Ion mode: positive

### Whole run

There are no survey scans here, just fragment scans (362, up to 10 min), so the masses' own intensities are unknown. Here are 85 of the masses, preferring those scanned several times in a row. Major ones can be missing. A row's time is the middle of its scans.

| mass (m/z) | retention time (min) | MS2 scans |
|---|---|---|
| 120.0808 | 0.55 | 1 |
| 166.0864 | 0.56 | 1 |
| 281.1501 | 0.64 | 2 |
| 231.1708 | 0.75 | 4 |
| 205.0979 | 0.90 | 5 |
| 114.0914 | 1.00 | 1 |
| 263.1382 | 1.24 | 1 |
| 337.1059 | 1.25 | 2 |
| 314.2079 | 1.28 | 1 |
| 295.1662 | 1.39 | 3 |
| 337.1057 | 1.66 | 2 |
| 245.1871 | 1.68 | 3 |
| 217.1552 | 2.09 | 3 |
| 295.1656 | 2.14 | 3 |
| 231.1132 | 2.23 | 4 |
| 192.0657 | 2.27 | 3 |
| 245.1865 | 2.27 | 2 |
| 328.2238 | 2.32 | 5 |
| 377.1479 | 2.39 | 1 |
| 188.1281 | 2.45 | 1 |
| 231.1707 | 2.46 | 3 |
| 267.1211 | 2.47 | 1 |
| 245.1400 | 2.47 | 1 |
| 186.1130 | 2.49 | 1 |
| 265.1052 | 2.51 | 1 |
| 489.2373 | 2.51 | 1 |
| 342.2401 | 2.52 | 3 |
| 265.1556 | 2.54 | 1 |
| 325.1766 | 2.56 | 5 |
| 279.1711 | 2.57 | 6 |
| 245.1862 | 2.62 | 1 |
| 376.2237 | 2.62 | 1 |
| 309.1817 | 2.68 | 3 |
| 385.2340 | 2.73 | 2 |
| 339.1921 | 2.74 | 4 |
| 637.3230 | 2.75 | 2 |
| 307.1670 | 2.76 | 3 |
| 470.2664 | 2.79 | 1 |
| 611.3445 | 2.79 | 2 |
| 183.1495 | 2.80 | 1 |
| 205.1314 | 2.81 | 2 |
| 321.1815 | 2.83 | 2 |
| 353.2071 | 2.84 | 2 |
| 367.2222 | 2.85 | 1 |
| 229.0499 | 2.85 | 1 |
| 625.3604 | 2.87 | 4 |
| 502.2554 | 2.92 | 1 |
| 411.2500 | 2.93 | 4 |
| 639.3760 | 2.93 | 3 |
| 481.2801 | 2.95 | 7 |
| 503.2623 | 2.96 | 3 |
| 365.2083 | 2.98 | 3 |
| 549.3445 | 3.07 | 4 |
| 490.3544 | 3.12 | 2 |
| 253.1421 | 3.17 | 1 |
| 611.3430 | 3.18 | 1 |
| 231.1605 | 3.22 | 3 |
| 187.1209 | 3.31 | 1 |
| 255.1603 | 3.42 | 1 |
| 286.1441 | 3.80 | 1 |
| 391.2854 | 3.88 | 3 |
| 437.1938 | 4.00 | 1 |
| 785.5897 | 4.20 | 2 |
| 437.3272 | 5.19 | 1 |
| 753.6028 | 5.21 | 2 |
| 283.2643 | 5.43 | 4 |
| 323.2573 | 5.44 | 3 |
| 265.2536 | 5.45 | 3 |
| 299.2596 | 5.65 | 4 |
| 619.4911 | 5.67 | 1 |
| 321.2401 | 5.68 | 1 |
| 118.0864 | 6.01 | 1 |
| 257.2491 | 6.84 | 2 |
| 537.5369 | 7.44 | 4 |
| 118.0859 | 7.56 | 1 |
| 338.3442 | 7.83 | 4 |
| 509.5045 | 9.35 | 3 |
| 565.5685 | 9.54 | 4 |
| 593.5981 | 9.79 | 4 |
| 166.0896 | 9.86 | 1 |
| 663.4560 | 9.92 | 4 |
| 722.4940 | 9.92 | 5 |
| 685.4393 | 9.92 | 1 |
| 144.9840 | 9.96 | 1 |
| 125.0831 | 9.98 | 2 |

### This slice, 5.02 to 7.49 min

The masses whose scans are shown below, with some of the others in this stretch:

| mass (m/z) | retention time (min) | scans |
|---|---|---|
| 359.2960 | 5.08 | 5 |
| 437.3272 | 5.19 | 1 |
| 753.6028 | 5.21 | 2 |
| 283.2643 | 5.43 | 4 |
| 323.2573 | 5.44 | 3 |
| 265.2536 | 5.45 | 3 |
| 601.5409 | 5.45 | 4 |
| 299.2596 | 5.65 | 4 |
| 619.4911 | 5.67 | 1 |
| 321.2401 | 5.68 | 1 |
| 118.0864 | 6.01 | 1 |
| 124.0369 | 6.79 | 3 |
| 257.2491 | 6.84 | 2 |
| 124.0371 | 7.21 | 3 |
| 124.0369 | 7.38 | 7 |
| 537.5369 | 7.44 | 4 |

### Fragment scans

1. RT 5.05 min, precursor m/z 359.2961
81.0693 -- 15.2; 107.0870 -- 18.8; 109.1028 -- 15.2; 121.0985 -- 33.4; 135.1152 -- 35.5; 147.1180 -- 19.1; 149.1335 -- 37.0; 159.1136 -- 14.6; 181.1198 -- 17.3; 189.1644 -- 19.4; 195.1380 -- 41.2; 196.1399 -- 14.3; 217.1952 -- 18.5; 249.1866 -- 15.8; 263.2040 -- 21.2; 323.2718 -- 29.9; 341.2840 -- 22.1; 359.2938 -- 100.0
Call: Ion formula C24H39O2+; adduct and structure open. This scan alone may not settle the call.

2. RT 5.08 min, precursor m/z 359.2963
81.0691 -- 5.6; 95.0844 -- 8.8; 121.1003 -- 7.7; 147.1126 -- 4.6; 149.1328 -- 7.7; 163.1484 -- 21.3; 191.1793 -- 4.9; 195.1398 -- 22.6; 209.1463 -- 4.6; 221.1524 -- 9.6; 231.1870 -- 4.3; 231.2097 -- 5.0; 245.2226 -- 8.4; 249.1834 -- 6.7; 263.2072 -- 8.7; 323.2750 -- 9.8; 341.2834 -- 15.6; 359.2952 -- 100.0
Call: Ion formula C24H39O2+; adduct and structure open.

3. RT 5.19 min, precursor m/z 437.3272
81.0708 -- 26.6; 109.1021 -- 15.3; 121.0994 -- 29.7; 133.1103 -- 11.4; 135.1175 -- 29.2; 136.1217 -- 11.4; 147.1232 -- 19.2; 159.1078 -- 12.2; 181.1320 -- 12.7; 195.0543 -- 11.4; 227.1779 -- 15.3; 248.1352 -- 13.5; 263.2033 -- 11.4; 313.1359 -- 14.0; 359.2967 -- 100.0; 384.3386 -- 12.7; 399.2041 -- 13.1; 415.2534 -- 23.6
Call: Tentative composition C26H45O5+. Some main peaks are unassigned, so the spectrum may be mixed.

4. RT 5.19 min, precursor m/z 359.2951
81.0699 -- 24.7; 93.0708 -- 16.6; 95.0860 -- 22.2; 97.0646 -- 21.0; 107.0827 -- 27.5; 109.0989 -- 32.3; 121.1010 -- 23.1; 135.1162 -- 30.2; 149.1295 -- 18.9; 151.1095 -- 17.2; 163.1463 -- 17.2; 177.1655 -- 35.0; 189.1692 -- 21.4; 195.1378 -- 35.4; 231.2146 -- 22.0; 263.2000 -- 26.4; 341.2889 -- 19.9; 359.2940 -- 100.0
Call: Ion formula C24H39O2+; adduct and structure open. This scan alone may not settle the call. Confidence 0.97.
Peak formulas, by exact mass:
- 81.0699 C6H9+
- 93.0708 C7H9+
- 95.0860 C7H11+
- 97.0646 C6H9O+
- 121.1010 C9H13+
- 135.1162 C10H15+
- 195.1378 C12H19O2+
- 263.2000 C17H27O2+
- 359.2940 C24H39O2+ precursor

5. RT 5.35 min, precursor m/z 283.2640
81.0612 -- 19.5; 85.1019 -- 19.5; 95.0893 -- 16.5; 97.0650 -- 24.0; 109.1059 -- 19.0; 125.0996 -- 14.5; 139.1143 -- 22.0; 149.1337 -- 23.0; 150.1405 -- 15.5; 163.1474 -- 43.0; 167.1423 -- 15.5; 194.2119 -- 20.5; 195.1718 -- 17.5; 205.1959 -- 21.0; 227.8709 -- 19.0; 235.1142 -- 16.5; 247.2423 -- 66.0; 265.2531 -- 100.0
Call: Ion formula C18H35O2+; adduct and structure open. Some main peaks are unassigned, so the spectrum may be mixed.

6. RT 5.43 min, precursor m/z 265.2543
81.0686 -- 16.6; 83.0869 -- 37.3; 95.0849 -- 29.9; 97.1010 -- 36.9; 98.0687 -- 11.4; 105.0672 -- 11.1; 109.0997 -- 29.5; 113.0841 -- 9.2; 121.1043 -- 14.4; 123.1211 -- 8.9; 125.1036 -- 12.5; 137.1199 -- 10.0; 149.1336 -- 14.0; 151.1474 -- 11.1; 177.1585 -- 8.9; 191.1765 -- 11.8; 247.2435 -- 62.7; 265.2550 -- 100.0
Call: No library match. No confident formula. Neutral losses: H2O to 247.2435. Small ions: 97.1010 C7H13+.

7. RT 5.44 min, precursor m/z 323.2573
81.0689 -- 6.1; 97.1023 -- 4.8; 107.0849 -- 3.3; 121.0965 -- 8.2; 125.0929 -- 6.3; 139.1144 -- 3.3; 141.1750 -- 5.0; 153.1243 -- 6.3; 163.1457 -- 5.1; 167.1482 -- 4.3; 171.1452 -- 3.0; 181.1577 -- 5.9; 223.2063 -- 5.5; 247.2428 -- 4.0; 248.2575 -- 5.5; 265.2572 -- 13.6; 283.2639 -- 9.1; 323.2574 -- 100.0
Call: Tentative composition C20H35O3+.

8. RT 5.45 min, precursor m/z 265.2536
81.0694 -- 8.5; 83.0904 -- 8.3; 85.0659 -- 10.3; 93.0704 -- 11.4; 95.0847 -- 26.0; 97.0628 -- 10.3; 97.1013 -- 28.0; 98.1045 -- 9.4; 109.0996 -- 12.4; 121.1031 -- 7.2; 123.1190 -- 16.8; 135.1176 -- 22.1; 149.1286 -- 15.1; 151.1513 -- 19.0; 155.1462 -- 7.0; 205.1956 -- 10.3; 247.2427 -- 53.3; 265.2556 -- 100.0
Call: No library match. Ranked ion formulas (unconfirmed): C18H33O+ 0.91. If C18H33O+: assigned ions: 247.2427 C18H31+, 205.1956 C15H25+, 135.1176 C10H15+, 97.1013 C7H13+, 95.0847 C7H11+, 93.0704 C7H9+, 81.0694 C6H9+. Neutral losses: H2O to 247.2427.

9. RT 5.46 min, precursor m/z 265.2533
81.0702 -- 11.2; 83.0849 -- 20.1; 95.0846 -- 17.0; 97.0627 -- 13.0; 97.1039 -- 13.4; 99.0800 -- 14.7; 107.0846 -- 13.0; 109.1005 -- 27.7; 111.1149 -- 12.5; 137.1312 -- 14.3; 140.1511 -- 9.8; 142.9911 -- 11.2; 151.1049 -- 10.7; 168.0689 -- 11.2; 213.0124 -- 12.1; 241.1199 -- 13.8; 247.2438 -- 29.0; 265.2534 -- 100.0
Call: Ion formula C18H33O+; adduct and structure open. Possibly formed in the source.

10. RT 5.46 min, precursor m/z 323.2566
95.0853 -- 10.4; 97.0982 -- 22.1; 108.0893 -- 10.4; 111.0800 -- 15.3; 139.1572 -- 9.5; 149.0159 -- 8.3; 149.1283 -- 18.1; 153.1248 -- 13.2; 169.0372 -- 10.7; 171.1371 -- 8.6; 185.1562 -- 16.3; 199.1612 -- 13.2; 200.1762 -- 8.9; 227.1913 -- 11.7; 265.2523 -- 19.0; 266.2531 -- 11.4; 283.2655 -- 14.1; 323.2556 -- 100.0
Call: Tentative composition C20H35O3+. This scan alone may not settle the call.

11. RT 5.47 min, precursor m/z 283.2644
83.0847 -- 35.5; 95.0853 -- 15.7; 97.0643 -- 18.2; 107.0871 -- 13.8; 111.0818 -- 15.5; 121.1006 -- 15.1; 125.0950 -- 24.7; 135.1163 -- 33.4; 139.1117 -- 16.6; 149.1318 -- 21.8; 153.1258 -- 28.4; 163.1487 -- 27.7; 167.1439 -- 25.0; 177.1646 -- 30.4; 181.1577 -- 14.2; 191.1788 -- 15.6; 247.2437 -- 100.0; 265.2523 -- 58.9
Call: Ion formula C18H35O2+; adduct and structure open. Possibly formed in the source. Confidence 1.00.
Peak formulas, by exact mass:
- 83.0847 C6H11+
- 95.0853 C7H11+
- 97.0643 C6H9O+
- 121.1006 C9H13+
- 125.0950 C8H13O+
- 135.1163 C10H15+
- 139.1117 C9H15O+
- 149.1318 C11H17+
- 167.1439 C11H19O+
- 181.1577 C12H21O+
- 265.2523 C18H33O+

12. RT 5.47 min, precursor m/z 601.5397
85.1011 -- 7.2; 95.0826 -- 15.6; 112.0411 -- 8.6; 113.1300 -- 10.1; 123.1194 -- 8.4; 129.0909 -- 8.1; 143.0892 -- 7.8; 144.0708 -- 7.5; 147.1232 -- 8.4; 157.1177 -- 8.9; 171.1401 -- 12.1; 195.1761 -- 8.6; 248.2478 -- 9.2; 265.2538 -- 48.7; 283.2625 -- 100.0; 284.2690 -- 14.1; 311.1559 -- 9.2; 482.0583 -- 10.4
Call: Tentative composition C36H73O6+. Confidence 0.80.
Peak formulas, by exact mass:
- 85.1011 C6H13+
- 129.0909 C7H13O2+
- 265.2538 C18H33O+
- 283.2625 C18H35O2+

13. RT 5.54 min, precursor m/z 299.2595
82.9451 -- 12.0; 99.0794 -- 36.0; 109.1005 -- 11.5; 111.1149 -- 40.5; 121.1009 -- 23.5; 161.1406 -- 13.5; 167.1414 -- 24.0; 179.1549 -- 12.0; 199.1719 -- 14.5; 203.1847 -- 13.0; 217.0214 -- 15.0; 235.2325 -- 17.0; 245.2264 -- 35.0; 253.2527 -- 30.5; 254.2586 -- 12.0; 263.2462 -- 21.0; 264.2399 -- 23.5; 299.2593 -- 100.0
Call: Ion formula C18H35O3+; adduct and structure open. This scan alone may not settle the call.

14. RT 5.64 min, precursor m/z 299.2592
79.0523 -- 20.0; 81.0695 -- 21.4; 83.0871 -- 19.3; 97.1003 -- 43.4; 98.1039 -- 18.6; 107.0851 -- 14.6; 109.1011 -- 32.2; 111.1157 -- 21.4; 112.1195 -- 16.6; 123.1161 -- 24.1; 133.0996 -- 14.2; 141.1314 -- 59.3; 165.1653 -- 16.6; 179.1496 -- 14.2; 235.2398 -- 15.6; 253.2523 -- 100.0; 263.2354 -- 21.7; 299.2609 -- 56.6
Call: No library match. No confident formula. Neutral losses: CH2O2 to 253.2523. Small ions: 123.1161 C9H15+, 109.1011 C8H13+, 97.1003 C7H13+, 81.0695 C6H9+.

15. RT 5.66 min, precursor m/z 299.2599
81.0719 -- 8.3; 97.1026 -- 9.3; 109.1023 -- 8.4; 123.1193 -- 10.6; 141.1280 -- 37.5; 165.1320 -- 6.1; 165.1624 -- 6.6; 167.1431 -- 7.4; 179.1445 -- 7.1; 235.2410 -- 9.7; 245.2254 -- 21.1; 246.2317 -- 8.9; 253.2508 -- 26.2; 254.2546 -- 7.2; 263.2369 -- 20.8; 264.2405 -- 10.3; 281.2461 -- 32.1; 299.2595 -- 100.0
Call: Ion formula C18H35O3+; adduct and structure open. This scan alone may not settle the call. Confidence 0.97.
Peak formulas, by exact mass:
- 141.1280 C9H17O+
- 167.1431 C11H19O+
- 235.2410 C17H31+
- 245.2254 C18H29+
- 253.2508 C17H33O+
- 263.2369 C18H31O+
- 281.2461 C18H33O2+
- 299.2595 C18H35O3+ precursor

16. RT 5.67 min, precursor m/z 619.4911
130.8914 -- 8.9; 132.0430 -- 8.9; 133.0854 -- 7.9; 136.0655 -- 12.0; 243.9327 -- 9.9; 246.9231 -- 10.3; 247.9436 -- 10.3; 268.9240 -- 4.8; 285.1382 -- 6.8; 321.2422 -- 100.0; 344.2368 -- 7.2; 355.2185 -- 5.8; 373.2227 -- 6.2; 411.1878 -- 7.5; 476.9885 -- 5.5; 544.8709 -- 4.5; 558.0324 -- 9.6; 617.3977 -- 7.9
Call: Tentative composition C38H67O6+. This scan alone may not settle the call. Confidence 0.79.
Peak formulas, by exact mass:
- 321.2422 C20H33O3+

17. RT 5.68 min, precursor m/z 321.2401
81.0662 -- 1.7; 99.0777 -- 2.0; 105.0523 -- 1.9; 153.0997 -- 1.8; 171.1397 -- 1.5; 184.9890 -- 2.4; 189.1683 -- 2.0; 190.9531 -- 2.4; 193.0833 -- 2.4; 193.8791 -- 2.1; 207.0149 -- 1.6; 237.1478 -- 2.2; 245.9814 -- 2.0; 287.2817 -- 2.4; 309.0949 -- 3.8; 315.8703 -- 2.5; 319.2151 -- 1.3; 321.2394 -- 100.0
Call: Ion formula C18H34NaO3+; adduct and structure open. Another ion of the same compound would help confirm this.

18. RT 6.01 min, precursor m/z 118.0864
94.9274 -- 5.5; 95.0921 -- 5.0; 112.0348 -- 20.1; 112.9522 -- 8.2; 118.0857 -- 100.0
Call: Ion formula C5H12NO2+; adduct and structure open.

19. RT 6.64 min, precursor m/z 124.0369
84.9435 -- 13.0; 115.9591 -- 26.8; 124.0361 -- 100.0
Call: Tentative composition C4H7NNaO2+. This scan alone may not settle the call.

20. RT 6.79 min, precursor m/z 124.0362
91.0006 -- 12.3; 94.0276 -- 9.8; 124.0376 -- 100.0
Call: Tentative composition C4H7NNaO2+. This scan alone may not settle the call.

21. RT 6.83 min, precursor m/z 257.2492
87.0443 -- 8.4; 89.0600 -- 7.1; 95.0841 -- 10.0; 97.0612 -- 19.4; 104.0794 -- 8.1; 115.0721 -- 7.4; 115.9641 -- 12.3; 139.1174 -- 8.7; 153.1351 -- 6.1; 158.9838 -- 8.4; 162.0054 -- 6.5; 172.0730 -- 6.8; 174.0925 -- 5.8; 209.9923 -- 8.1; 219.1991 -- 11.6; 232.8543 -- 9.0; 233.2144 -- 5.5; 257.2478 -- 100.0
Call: Ion formula C16H33O2+; adduct and structure open. This scan alone may not settle the call.

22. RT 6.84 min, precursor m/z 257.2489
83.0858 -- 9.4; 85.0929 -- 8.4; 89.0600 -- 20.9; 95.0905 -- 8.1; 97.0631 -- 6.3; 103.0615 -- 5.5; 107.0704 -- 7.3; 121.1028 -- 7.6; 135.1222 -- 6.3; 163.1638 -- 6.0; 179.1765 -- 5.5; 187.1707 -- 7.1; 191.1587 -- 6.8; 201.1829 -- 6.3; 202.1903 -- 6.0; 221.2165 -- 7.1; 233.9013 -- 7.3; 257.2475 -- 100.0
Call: C16H33O2+; most likely C16H32O2 as [M+H]+. No structure assigned.

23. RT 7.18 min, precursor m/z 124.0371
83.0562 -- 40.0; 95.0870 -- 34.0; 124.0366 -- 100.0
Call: Tentative composition C4H7NNaO2+. This scan alone may not settle the call.

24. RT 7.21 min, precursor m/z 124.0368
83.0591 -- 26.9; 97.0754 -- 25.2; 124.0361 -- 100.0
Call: Tentative composition C4H7NNaO2+. This scan alone may not settle the call.

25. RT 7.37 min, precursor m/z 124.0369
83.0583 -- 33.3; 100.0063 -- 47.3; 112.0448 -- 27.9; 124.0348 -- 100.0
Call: Tentative composition C4H7NNaO2+. This scan alone may not settle the call.

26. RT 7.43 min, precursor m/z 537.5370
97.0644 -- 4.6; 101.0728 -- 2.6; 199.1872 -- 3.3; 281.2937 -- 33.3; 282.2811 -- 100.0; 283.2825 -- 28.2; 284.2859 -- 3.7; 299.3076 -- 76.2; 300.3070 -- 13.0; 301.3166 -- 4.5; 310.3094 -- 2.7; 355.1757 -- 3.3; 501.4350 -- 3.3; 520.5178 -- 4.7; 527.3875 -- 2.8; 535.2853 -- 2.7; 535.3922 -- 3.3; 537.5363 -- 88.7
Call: Ion formula C34H69N2O2+; adduct and structure open. This scan alone may not settle the call.

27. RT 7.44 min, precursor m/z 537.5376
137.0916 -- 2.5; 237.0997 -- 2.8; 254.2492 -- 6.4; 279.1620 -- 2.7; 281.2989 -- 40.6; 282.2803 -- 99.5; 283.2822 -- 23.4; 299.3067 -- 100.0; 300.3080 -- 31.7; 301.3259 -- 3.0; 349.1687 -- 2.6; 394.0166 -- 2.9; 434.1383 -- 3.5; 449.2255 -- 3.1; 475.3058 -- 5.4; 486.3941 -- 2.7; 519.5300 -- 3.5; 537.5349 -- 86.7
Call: [M+H]+ of C34H68N2O2; a weak lead is N-[2-(hexadecanoylamino)ethyl]hexadecanamide, CCCCCCCCCCCCCCCC(=O)NCCNC(=O)CCCCCCCCCCCCCCC or something close to it. Confidence 0.60. Likely class: Fatty Acyls. This scan alone may not settle the call.
Peak formulas, by exact mass:
- 254.2492 C16H32NO+
- 282.2803 C18H36NO+
- 299.3067 C18H39N2O+
- 537.5349 C34H69N2O2+ precursor

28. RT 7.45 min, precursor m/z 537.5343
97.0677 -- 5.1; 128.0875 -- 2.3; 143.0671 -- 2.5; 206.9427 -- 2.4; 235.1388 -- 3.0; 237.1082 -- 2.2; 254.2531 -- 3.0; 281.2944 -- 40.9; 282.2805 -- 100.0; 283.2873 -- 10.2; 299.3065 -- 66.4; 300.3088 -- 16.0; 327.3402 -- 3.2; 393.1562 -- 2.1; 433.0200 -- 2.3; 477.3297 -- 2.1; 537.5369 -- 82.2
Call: [M+H]+ of C34H68N2O2; a weak lead is N-[2-(hexadecanoylamino)ethyl]hexadecanamide, CCCCCCCCCCCCCCCC(=O)NCCNC(=O)CCCCCCCCCCCCCCC or something close to it. Confidence 0.65.
Peak formulas, by exact mass:
- 281.2944 C18H37N2+
- 282.2805 C18H36NO+
- 299.3065 C18H39N2O+
- 537.5369 C34H69N2O2+ precursor

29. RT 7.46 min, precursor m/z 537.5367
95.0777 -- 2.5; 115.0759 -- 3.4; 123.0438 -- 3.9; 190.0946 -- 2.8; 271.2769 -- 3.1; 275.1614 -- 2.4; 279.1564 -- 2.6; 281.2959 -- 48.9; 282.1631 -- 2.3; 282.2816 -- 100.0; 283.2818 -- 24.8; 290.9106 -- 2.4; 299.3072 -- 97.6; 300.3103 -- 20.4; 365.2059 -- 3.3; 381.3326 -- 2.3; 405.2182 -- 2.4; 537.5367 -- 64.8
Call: Ion formula C34H69N2O2+; adduct and structure open. This scan alone may not settle the call. Confidence 0.98.
Peak formulas, by exact mass:
- 281.2959 C18H37N2+
- 299.3072 C18H39N2O+
- 537.5367 C34H69N2O2+ precursor

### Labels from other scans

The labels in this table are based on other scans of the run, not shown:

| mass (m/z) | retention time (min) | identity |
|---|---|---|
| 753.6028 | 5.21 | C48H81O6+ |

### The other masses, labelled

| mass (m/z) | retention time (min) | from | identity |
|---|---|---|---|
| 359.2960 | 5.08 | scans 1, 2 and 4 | probably C24H39O2+ |
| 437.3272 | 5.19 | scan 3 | tentatively C26H45O5+ (the spectrum may be mixed) |
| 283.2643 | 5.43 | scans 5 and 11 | probably C18H35O2+ (the spectrum may be mixed) |
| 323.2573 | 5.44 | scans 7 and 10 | tentatively C20H35O3+ |
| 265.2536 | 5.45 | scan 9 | probably C18H33O+ |
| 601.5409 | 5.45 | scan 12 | tentatively C36H73O6+ |
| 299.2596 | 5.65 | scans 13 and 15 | probably C18H35O3+ |
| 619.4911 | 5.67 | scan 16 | tentatively C38H67O6+ |
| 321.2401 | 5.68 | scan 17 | probably C18H34NaO3+ |
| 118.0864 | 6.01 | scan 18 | probably C5H12NO2+ |
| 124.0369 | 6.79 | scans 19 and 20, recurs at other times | tentatively C4H7NNaO2+ (perhaps background, or a peak's tail) |
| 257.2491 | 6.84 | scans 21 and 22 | probably C16H32O2 [M+H]+ |
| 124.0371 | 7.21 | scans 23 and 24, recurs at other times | tentatively C4H7NNaO2+ (perhaps background, or a peak's tail) |
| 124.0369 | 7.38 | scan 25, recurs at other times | tentatively C4H7NNaO2+ (perhaps background, or a peak's tail) |
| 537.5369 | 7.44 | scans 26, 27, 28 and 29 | tentatively N-[2-(hexadecanoylamino)ethyl]hexadecanamide or an isomer, C34H68N2O2 [M+H]+, usually a lab contaminant |